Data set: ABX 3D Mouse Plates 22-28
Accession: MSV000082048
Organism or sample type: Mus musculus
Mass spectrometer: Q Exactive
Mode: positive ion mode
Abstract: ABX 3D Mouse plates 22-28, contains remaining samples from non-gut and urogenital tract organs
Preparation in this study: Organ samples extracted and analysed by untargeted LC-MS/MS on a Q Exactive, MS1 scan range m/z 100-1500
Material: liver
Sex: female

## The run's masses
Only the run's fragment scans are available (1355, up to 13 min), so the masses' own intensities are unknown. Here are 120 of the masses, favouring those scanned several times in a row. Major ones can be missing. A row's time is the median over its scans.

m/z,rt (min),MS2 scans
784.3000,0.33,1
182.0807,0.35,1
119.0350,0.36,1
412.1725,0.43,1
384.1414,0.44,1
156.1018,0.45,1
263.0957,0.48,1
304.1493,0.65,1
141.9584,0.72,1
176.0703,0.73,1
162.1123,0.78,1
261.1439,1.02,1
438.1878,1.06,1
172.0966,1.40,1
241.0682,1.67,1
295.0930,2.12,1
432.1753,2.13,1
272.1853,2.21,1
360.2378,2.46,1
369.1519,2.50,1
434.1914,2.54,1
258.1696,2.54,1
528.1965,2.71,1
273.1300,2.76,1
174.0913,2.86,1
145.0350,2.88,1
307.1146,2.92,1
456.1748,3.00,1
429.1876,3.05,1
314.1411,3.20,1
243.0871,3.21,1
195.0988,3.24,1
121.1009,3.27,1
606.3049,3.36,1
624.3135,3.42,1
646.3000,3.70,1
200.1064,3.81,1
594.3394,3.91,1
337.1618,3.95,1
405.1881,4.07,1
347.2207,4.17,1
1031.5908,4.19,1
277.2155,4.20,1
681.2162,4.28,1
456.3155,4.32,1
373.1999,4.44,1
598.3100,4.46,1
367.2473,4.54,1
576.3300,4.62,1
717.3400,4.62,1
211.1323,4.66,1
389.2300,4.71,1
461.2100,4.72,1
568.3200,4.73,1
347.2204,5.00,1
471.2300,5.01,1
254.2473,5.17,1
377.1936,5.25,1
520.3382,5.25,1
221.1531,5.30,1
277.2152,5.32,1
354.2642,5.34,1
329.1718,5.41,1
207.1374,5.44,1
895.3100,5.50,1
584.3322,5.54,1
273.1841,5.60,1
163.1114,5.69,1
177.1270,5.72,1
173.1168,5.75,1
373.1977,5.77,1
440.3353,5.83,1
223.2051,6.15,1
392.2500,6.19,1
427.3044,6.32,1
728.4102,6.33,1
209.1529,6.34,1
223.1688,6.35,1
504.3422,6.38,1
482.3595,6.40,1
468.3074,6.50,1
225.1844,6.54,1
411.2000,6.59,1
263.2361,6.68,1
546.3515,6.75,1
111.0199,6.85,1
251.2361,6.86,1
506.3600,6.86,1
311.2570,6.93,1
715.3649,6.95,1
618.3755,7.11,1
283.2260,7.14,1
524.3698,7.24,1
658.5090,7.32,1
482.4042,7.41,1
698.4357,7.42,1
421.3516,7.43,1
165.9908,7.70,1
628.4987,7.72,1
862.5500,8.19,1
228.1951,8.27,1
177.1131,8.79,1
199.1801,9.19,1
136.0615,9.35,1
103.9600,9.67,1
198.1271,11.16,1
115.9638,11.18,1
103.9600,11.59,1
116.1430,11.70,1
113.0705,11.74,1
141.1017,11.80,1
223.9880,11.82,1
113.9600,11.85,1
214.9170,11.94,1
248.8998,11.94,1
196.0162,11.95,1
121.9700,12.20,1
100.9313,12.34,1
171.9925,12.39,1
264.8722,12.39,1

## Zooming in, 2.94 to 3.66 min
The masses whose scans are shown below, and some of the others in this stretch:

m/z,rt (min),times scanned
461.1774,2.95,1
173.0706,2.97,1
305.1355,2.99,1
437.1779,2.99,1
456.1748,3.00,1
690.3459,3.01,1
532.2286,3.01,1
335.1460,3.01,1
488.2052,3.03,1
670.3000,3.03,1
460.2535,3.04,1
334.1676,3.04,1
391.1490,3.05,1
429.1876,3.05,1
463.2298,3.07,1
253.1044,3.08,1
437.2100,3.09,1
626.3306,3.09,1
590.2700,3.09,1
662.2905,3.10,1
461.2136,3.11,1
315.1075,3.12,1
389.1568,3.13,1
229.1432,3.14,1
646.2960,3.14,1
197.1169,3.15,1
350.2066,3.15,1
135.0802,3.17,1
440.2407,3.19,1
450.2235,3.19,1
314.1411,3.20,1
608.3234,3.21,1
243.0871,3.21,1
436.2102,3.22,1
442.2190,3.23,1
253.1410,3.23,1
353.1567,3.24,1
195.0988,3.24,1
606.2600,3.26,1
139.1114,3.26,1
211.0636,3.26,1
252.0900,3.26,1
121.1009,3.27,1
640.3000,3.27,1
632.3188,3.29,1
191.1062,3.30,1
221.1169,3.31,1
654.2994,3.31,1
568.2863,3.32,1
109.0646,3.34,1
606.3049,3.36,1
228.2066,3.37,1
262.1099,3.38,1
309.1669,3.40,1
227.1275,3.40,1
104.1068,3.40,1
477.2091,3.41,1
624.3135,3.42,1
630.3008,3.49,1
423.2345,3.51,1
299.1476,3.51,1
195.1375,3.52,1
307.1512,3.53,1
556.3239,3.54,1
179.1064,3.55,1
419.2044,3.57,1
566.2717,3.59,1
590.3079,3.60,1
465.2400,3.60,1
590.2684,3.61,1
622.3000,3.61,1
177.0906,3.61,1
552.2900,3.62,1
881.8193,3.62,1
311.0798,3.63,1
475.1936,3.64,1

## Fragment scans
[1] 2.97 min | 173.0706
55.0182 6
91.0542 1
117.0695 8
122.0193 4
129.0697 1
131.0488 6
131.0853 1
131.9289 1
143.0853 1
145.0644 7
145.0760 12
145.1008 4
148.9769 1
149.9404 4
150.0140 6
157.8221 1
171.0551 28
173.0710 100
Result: Composition C10H9N2O+; not identified further.

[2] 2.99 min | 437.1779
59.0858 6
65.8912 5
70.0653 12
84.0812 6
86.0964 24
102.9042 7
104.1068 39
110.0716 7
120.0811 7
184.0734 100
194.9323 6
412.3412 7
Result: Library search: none. Formula: undetermined. Fragments with one fitting formula: 120.0811 C8H10N+, 104.1068 C5H14NO+, 86.0964 C5H12N+, 84.0812 C5H10N+, 70.0653 C4H8N+, 59.0858 C4H11+. Commonly read as 104.1068 (choline), though other structures fit.

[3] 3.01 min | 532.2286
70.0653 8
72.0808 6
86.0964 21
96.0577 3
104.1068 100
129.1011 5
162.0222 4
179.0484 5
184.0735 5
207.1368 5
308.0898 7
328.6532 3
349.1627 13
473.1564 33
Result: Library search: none. Ranked ion formulas (unconfirmed): C24H39NO10P+, score 0.68. Under C24H39NO10P+: fragments: 473.1564 C21H30O10P+, 308.0898 C11H19NO7P+, 207.1368 C13H19O2+, 184.0735 C5H15NO4P+, 179.0484 C13H7O+, 104.1068 C5H14NO+, 86.0964 C5H12N+, 72.0808 C4H10N+, 70.0653 C4H8N+. Precursor loses C3H9N to 473.1564.

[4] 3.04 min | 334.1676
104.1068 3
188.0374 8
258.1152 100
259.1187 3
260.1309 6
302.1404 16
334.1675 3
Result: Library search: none. Ranked ion formulas (unconfirmed): C15H28NO5S+, score 0.48.

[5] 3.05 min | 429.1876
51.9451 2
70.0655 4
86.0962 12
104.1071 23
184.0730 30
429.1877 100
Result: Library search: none. Formula: undetermined. Fragments with one fitting formula: 104.1071 C5H14NO+, 86.0962 C5H12N+, 70.0655 C4H8N+. Commonly read as 104.1071 (choline), though other structures fit.

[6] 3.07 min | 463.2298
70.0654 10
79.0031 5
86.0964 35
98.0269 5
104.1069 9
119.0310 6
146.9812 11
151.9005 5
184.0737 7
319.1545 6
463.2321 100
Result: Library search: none. Formula: undetermined. Fragments with one fitting formula: 104.1069 C5H14NO+, 86.0964 C5H12N+, 70.0654 C4H8N+. Commonly read as 104.1069 (choline), 70.0654 (proline immonium), though other structures fit.

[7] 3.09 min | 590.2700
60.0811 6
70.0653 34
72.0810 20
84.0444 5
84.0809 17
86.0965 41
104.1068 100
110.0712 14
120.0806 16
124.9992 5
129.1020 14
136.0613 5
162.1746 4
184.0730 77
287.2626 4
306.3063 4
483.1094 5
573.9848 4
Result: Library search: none. Ranked ion formulas (unconfirmed): C29H40N3O10+, score 0.09. Fragments with one fitting formula: 129.1020 C6H13N2O+, 120.0806 C8H10N+, 110.0712 C5H8N3+, 104.1068 C5H14NO+, 86.0965 C5H12N+, 84.0809 C5H10N+, 72.0810 C4H10N+, 70.0653 C4H8N+, 60.0811 C3H10N+. Commonly read as 120.0806 (phenylalanine immonium), 104.1068 (choline), 84.0809 (lysine or pipecolate immonium), though other structures fit.

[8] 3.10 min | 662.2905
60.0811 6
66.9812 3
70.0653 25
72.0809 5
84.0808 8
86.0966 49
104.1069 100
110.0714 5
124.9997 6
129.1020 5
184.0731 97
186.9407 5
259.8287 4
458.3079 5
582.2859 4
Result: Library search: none. Formula: undetermined. Fragments with one fitting formula: 104.1069 C5H14NO+, 86.0966 C5H12N+, 84.0808 C5H10N+, 70.0653 C4H8N+, 60.0811 C3H10N+. Commonly read as 104.1069 (choline), 70.0653 (proline immonium), though other structures fit.

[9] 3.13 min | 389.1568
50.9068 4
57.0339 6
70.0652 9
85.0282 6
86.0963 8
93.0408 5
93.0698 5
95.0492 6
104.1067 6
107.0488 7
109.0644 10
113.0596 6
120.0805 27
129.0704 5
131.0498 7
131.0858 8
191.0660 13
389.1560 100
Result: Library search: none. Formula: undetermined. Fragments with one fitting formula: 131.0858 C10H11+, 120.0805 C8H10N+, 113.0596 C6H9O2+, 109.0644 C7H9O+, 107.0488 C7H7O+, 104.1067 C5H14NO+, 95.0492 C6H7O+, 93.0698 C7H9+, 86.0963 C5H12N+, 85.0282 C4H5O2+, 70.0652 C4H8N+, 57.0339 C3H5O+. Commonly read as 120.0805 (phenylalanine immonium), 104.1067 (choline), 86.0963 (leucine or isoleucine immonium), though other structures fit.

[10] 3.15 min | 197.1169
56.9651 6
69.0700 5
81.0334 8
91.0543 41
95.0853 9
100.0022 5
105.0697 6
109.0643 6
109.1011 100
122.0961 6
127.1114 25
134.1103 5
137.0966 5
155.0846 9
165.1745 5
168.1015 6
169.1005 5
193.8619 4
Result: Composition C11H17O3+; not identified further. Estimated probability 0.98.
Assigned peaks:
- 69.0700 = C5H9+
- 81.0334 = C5H5O+
- 91.0543 = C7H7+
- 95.0853 = C7H11+
- 105.0697 = C8H9+ (loss of C3H8O3)
- 109.0643 = C7H9O+ (loss of C4H8O2)
- 109.1011 = C8H13+ (loss of C3H4O3)
- 127.1114 = C8H15O+ (loss of C3H2O2)
- 137.0966 = C9H13O+ (loss of C2H4O2)

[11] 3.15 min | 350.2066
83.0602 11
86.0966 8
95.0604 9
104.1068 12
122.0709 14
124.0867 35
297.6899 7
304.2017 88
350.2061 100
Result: Composition C18H28N3O4+; not identified further. Estimated probability 0.92.
Assigned peaks:
- 83.0602 = C4H7N2+
- 86.0966 = C5H12N+
- 95.0604 = C5H7N2+
- 104.1068 = C5H14NO+
- 122.0709 = C6H8N3+
- 124.0867 = C6H10N3+
- 304.2017 = C17H26N3O2+ (loss of CH2O2)
- 350.2061 = C18H28N3O4+ (precursor)

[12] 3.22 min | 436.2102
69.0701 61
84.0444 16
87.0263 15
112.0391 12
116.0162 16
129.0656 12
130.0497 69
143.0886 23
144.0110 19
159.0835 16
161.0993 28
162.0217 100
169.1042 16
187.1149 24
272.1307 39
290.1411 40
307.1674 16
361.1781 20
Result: C18H34N3O7S+; most likely C18H33N3O7S as [M+H]+. No structure assigned. Estimated probability 0.99. Likely class: Carboxylic acids and derivatives.
Assigned peaks:
- 69.0701 = C5H9+
- 84.0444 = C4H6NO+
- 87.0263 = C4H7S+
- 112.0391 = C5H6NO2+
- 116.0162 = C4H6NOS+
- 129.0656 = C5H9N2O2+
- 130.0497 = C5H8NO3+
- 143.0886 = C8H15S+
- 144.0110 = C5H6NO2S+
- 159.0835 = C8H15OS+
- 161.0993 = C8H17OS+
- 162.0217 = C5H8NO3S+
- 169.1042 = C10H17S+
- 187.1149 = C10H19OS+
- 272.1307 = C13H22NO3S+
- 290.1411 = C13H24NO4S+
- 307.1674 = C13H27N2O4S+
- 361.1781 = C16H29N2O5S+ (loss of C2H5NO2)

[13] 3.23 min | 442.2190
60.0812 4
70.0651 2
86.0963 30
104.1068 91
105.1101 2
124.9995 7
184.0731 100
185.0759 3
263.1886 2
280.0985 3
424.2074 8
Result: C18H37NO9P+; most likely C18H36NO9P as [M+H]+. No structure assigned. Estimated probability 0.91. Likely class: Glycerophospholipids.
Assigned peaks:
- 86.0963 = C5H12N+
- 104.1068 = C5H14NO+
- 124.9995 = C2H6O4P+
- 184.0731 = C5H15NO4P+
- 424.2074 = C18H35NO8P+ (loss of H2O)

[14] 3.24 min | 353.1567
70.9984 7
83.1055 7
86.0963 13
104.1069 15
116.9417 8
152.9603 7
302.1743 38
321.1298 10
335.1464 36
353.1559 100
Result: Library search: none. Formula: undetermined. Precursor loses H2O to 335.1464, CH4O to 321.1298. Fragments with one fitting formula: 104.1069 C5H14NO+, 86.0963 C5H12N+. Commonly read as 104.1069 (choline), 86.0963 (leucine or isoleucine immonium), though other structures fit.

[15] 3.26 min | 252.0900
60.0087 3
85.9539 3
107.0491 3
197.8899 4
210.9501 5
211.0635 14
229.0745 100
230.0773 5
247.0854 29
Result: Reads as metal adduct ion. Estimated probability 0.65.

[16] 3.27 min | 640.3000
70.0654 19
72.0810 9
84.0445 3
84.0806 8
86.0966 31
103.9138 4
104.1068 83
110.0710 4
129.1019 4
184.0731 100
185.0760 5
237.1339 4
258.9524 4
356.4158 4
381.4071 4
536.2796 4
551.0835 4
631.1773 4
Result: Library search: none. Ranked ion formulas (unconfirmed): C37H42N3O7+, score 0.13. Fragments with one fitting formula: 104.1068 C5H14NO+, 86.0966 C5H12N+, 84.0806 C5H10N+, 72.0810 C4H10N+, 70.0654 C4H8N+. Commonly read as 104.1068 (choline), 70.0654 (proline immonium), though other structures fit.

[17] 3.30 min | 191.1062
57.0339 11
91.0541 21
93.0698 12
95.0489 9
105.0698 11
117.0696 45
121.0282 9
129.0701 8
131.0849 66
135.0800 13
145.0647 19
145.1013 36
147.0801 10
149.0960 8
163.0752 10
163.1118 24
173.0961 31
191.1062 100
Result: Composition C12H15O2+; not identified further. Estimated probability 1.00.
Chance of each structure:
- CCC=Cc1oc(O)c2c1CCC=C2 as [M+H]+, p=0.09
- O=C1CC2CCC(=O)C2CC=CCCO1 as [M+H-H2O]+, p=0.05
- O=C(O)CCCCCCC1=CC=CC1=O as [M+H-H2O]+ (in silico), p=0.04
- something else, p=0.82
Assigned peaks:
- 57.0339 = C3H5O+
- 91.0541 = C7H7+
- 93.0698 = C7H9+ (loss of C5H6O2)
- 95.0489 = C6H7O+ (loss of C6H8O)
- 105.0698 = C8H9+ (loss of C4H6O2)
- 117.0696 = C9H9+ (loss of C3H6O2)
- 121.0282 = C7H5O2+ (loss of C5H10)
- 129.0701 = C10H9+ (loss of C2H6O2)
- 131.0849 = C10H11+ (loss of C2H4O2)
- 135.0800 = C9H11O+ (loss of C3H4O)
- 145.0647 = C10H9O+ (loss of C2H6O)
- 145.1013 = C11H13+ (loss of CH2O2)
- 147.0801 = C10H11O+ (loss of C2H4O)
- 149.0960 = C10H13O+ (loss of C2H2O)
- 163.0752 = C10H11O2+ (loss of C2H4)
- 163.1118 = C11H15O+ (loss of CO)
- 173.0961 = C12H13O+ (loss of H2O)
- 191.1062 = C12H15O2+ (precursor)

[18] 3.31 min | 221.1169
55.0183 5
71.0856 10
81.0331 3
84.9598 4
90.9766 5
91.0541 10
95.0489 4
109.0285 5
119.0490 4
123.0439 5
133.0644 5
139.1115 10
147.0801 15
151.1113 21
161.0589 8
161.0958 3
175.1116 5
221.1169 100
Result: Composition C13H17O3+; not identified further. Estimated probability 0.98.
Assigned peaks:
- 55.0183 = C3H3O+
- 71.0856 = C5H11+
- 81.0331 = C5H5O+
- 91.0541 = C7H7+
- 95.0489 = C6H7O+
- 109.0285 = C6H5O2+
- 119.0490 = C8H7O+
- 123.0439 = C7H7O2+ (loss of C6H10O)
- 133.0644 = C9H9O+ (loss of C4H8O2)
- 139.1115 = C9H15O+ (loss of C4H2O2)
- 147.0801 = C10H11O+ (loss of C3H6O2)
- 151.1113 = C10H15O+ (loss of C3H2O2)
- 161.0589 = C10H9O2+ (loss of C3H8O)
- 161.0958 = C11H13O+ (loss of C2H4O2)
- 175.1116 = C12H15O+ (loss of CH2O2)
- 221.1169 = C13H17O3+ (precursor)

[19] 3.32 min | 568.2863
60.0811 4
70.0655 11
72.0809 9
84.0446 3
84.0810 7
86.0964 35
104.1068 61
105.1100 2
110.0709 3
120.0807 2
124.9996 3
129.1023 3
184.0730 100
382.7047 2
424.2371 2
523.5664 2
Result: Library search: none. Formula: undetermined. Fragments with one fitting formula: 104.1068 C5H14NO+, 86.0964 C5H12N+, 84.0810 C5H10N+, 72.0809 C4H10N+, 70.0655 C4H8N+. Commonly read as 104.1068 (choline), though other structures fit.

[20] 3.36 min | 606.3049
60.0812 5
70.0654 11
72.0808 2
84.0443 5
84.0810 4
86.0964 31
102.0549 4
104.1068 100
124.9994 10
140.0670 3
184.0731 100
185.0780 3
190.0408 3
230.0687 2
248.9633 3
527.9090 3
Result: Best ion formula, uncertain: C28H49NO11P+. Estimated probability 0.54.
Assigned peaks:
- 60.0812 = C3H10N+
- 70.0654 = C4H8N+
- 84.0443 = C4H6NO+
- 84.0810 = C5H10N+
- 86.0964 = C5H12N+
- 104.1068 = C5H14NO+
- 124.9994 = C2H6O4P+
- 184.0731 = C5H15NO4P+

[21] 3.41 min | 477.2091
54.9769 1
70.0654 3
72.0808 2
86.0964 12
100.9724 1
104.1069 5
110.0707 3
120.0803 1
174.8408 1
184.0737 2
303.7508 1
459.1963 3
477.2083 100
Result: Level 4: C30H25FN4O | [M+H]+.
Assigned peaks:
- 70.0654 = C4H8N+
- 72.0808 = C4H10N+
- 86.0964 = C5H12N+
- 104.1069 = C5H14NO+
- 110.0707 = C5H8N3+
- 120.0803 = C8H10N+
- 459.1963 = C30H24FN4+ (loss of H2O)
- 477.2083 = C30H26FN4O+ (precursor)

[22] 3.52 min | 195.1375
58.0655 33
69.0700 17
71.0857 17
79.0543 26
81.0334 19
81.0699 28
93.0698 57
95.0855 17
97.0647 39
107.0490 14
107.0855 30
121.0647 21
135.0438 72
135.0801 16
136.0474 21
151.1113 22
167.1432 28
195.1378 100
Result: Composition C12H19O2+; not identified further. Estimated probability 1.00.
Assigned peaks:
- 69.0700 = C5H9+
- 71.0857 = C5H11+
- 79.0543 = C6H7+
- 81.0334 = C5H5O+
- 81.0699 = C6H9+
- 93.0698 = C7H9+
- 95.0855 = C7H11+
- 97.0647 = C6H9O+ (loss of C6H10O)
- 107.0490 = C7H7O+ (loss of C5H12O)
- 107.0855 = C8H11+ (loss of C4H8O2)
- 121.0647 = C8H9O+ (loss of C4H10O)
- 135.0801 = C9H11O+ (loss of C3H8O)
- 151.1113 = C10H15O+ (loss of C2H4O)
- 167.1432 = C11H19O+ (loss of CO)
- 195.1378 = C12H19O2+ (precursor)

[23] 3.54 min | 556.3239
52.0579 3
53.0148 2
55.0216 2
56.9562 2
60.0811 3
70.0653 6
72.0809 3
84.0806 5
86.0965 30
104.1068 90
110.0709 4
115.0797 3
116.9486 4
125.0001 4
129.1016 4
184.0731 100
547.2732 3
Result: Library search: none. Formula: undetermined. Fragments with one fitting formula: 104.1068 C5H14NO+, 86.0965 C5H12N+, 70.0653 C4H8N+. Commonly read as 104.1068 (choline), though other structures fit.

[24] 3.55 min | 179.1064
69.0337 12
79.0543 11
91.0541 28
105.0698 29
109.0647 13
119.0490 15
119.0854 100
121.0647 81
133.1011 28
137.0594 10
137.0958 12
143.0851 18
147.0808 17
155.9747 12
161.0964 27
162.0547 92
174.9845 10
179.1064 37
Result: Composition C11H15O2+; not identified further. Estimated probability 0.99.
Assigned peaks:
- 69.0337 = C4H5O+
- 79.0543 = C6H7+
- 91.0541 = C7H7+ (loss of C4H8O2)
- 105.0698 = C8H9+ (loss of C3H6O2)
- 109.0647 = C7H9O+ (loss of C4H6O)
- 119.0490 = C8H7O+ (loss of C3H8O)
- 119.0854 = C9H11+ (loss of C2H4O2)
- 121.0647 = C8H9O+ (loss of C3H6O)
- 133.1011 = C10H13+ (loss of CH2O2)
- 137.0594 = C8H9O2+ (loss of C3H6)
- 137.0958 = C9H13O+ (loss of C2H2O)
- 143.0851 = C11H11+ (loss of 2 H2O)
- 147.0808 = C10H11O+ (loss of CH4O)
- 161.0964 = C11H13O+ (loss of H2O)
- 179.1064 = C11H15O2+ (precursor)

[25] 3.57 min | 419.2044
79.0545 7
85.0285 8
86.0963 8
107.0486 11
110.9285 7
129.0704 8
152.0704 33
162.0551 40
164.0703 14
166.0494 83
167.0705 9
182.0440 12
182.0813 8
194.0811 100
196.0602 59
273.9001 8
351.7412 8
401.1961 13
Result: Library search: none. Formula: undetermined. Fragments with one fitting formula: 167.0705 C9H11O3+, 152.0704 C8H10NO2+, 86.0963 C5H12N+, 85.0285 C4H5O2+, 79.0545 C6H7+.

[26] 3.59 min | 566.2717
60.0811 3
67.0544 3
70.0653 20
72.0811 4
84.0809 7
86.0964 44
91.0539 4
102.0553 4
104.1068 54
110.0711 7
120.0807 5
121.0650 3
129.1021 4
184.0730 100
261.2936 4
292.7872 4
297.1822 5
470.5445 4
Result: Best ion formula, uncertain: C25H45NO11P+. Estimated probability 0.62.
Chance of each structure for C25H44NO11P [M+H]+:
- 2-(prostaglandin G2)-glycero-3-phosphoethanolamine, CCCCCC(C=CC1C2CC(OO2)C1CC=CCCCC(=O)OC(CO)COP(=O)(O)OCCN)OO, p=0.27
- something else, p=0.73
Assigned peaks:
- 70.0653 = C4H8N+
- 84.0809 = C5H10N+
- 86.0964 = C5H12N+
- 102.0553 = C4H8NO2+
- 104.1068 = C5H14NO+
- 120.0807 = C8H10N+
- 184.0730 = C5H15NO4P+
- 297.1822 = C13H30O5P+

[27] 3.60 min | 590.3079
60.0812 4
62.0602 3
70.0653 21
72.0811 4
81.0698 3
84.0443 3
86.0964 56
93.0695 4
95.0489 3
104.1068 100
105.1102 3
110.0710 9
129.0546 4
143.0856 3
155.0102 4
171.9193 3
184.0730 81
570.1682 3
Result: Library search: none. Ranked ion formulas (unconfirmed): C28H49NO10P+, score 0.55. The first would be C28H48NO10P as [M+H]+. Under C28H49NO10P+: assigned product ions: 184.0730 C5H15NO4P+, 129.0546 C6H9O3+, 104.1068 C5H14NO+, 93.0695 C7H9+, 86.0964 C5H12N+, 70.0653 C4H8N+, 60.0812 C3H10N+.

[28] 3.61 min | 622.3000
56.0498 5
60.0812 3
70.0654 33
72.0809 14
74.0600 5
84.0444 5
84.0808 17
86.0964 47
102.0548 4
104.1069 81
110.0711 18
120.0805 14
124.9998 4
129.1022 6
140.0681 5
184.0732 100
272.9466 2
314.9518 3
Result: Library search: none. Formula: undetermined. Fragments with one fitting formula: 129.1022 C6H13N2O+, 120.0805 C8H10N+, 110.0711 C5H8N3+, 104.1069 C5H14NO+, 86.0964 C5H12N+, 84.0808 C5H10N+, 72.0809 C4H10N+, 70.0654 C4H8N+. Commonly read as 110.0711 (histidine immonium), 104.1069 (choline), 84.0808 (lysine or pipecolate immonium), though other structures fit.

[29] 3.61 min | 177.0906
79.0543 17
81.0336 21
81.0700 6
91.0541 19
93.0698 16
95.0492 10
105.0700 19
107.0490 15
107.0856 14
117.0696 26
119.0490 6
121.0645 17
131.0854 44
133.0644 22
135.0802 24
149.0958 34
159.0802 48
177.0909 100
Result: C11H13O2+; most likely C11H12O2 as [M+H]+. No structure assigned. Estimated probability 0.83.
Assigned peaks:
- 79.0543 = C6H7+ (loss of C5H6O2)
- 81.0336 = C5H5O+ (loss of C6H8O)
- 81.0700 = C6H9+ (loss of C5H4O2)
- 91.0541 = C7H7+ (loss of C4H6O2)
- 93.0698 = C7H9+ (loss of C4H4O2)
- 95.0492 = C6H7O+ (loss of C5H6O)
- 105.0700 = C8H9+ (loss of C3H4O2)
- 107.0490 = C7H7O+ (loss of C4H6O)
- 107.0856 = C8H11+ (loss of C3H2O2)
- 117.0696 = C9H9+ (loss of C2H4O2)
- 119.0490 = C8H7O+ (loss of C3H6O)
- 121.0645 = C8H9O+ (loss of C3H4O)
- 131.0854 = C10H11+ (loss of CH2O2)
- 133.0644 = C9H9O+ (loss of C2H4O)
- 135.0802 = C9H11O+ (loss of C2H2O)
- 149.0958 = C10H13O+ (loss of CO)
- 159.0802 = C11H11O+ (loss of H2O)
- 177.0909 = C11H13O2+ (precursor)

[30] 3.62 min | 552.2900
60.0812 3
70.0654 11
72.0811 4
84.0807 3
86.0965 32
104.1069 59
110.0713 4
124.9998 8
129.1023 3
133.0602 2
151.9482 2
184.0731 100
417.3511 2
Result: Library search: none. Formula: undetermined. Fragments with one fitting formula: 104.1069 C5H14NO+, 86.0965 C5H12N+, 70.0654 C4H8N+. Commonly read as 104.1069 (choline), though other structures fit.

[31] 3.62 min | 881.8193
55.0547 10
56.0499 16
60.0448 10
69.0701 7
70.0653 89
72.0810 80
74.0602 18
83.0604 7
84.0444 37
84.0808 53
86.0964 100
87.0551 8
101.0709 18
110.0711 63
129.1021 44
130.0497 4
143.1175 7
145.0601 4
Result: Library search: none. Formula: undetermined. Fragments with one fitting formula: 143.1175 C7H15N2O+, 129.1021 C6H13N2O+, 110.0711 C5H8N3+, 101.0709 C4H9N2O+, 87.0551 C3H7N2O+, 86.0964 C5H12N+, 84.0808 C5H10N+, 84.0444 C4H6NO+, 83.0604 C4H7N2+, 74.0602 C3H8NO+, 72.0810 C4H10N+, 70.0653 C4H8N+, 69.0701 C5H9+, 60.0448 C2H6NO+, 56.0499 C3H6N+, 55.0547 C4H7+. Commonly read as 110.0711 (histidine immonium), 86.0964 (leucine or isoleucine immonium), 84.0808 (lysine or pipecolate immonium), though other structures fit.

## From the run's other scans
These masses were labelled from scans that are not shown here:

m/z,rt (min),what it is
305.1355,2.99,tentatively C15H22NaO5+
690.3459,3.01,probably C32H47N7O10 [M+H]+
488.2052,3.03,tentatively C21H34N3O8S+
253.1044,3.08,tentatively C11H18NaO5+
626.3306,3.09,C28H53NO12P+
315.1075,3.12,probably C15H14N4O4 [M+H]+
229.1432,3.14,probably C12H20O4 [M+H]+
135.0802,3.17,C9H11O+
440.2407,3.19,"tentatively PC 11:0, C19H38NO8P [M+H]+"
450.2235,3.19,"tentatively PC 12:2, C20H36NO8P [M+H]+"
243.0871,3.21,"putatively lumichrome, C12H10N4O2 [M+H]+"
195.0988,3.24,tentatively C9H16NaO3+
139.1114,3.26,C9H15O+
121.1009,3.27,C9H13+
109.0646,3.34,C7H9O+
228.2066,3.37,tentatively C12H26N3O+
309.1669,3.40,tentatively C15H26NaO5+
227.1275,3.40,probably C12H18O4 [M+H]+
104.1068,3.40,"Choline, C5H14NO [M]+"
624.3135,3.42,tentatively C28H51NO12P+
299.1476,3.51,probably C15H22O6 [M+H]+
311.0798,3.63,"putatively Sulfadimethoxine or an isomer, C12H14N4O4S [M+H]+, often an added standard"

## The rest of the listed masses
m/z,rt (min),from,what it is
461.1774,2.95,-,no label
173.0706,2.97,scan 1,probably C10H9N2O+
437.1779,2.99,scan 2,no label
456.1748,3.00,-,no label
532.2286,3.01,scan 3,no label
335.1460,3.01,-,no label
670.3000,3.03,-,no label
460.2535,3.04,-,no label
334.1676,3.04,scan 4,no label
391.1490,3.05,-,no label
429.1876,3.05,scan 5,no label
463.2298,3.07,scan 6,no label
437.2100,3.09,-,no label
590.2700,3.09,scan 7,no label
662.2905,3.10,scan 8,no label
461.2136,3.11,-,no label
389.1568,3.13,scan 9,no label
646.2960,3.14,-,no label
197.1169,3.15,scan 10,C11H17O3+
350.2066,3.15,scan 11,C18H28N3O4+
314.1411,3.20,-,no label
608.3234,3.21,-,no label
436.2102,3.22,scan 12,probably C18H33N3O7S [M+H]+
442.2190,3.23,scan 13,probably C18H36NO9P [M+H]+
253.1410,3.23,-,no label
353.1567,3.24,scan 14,no label
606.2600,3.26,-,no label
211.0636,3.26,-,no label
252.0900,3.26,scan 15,probably a metal adduct ion
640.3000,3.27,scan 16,no label
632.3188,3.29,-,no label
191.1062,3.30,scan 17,C12H15O2+
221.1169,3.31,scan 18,C13H17O3+
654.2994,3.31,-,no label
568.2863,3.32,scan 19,no label
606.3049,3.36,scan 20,tentatively C28H49NO11P+
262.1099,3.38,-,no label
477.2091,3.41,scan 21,probably C30H25FN4O [M+H]+
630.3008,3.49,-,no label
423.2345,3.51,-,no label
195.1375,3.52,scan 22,C12H19O2+
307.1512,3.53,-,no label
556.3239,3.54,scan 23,no label
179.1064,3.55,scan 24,C11H15O2+
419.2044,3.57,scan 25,no label
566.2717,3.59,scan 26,tentatively C25H45NO11P+
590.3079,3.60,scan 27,no label
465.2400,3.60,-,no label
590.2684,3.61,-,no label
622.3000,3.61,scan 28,no label
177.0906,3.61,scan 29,probably C11H12O2 [M+H]+
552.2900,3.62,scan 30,no label
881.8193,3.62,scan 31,no label
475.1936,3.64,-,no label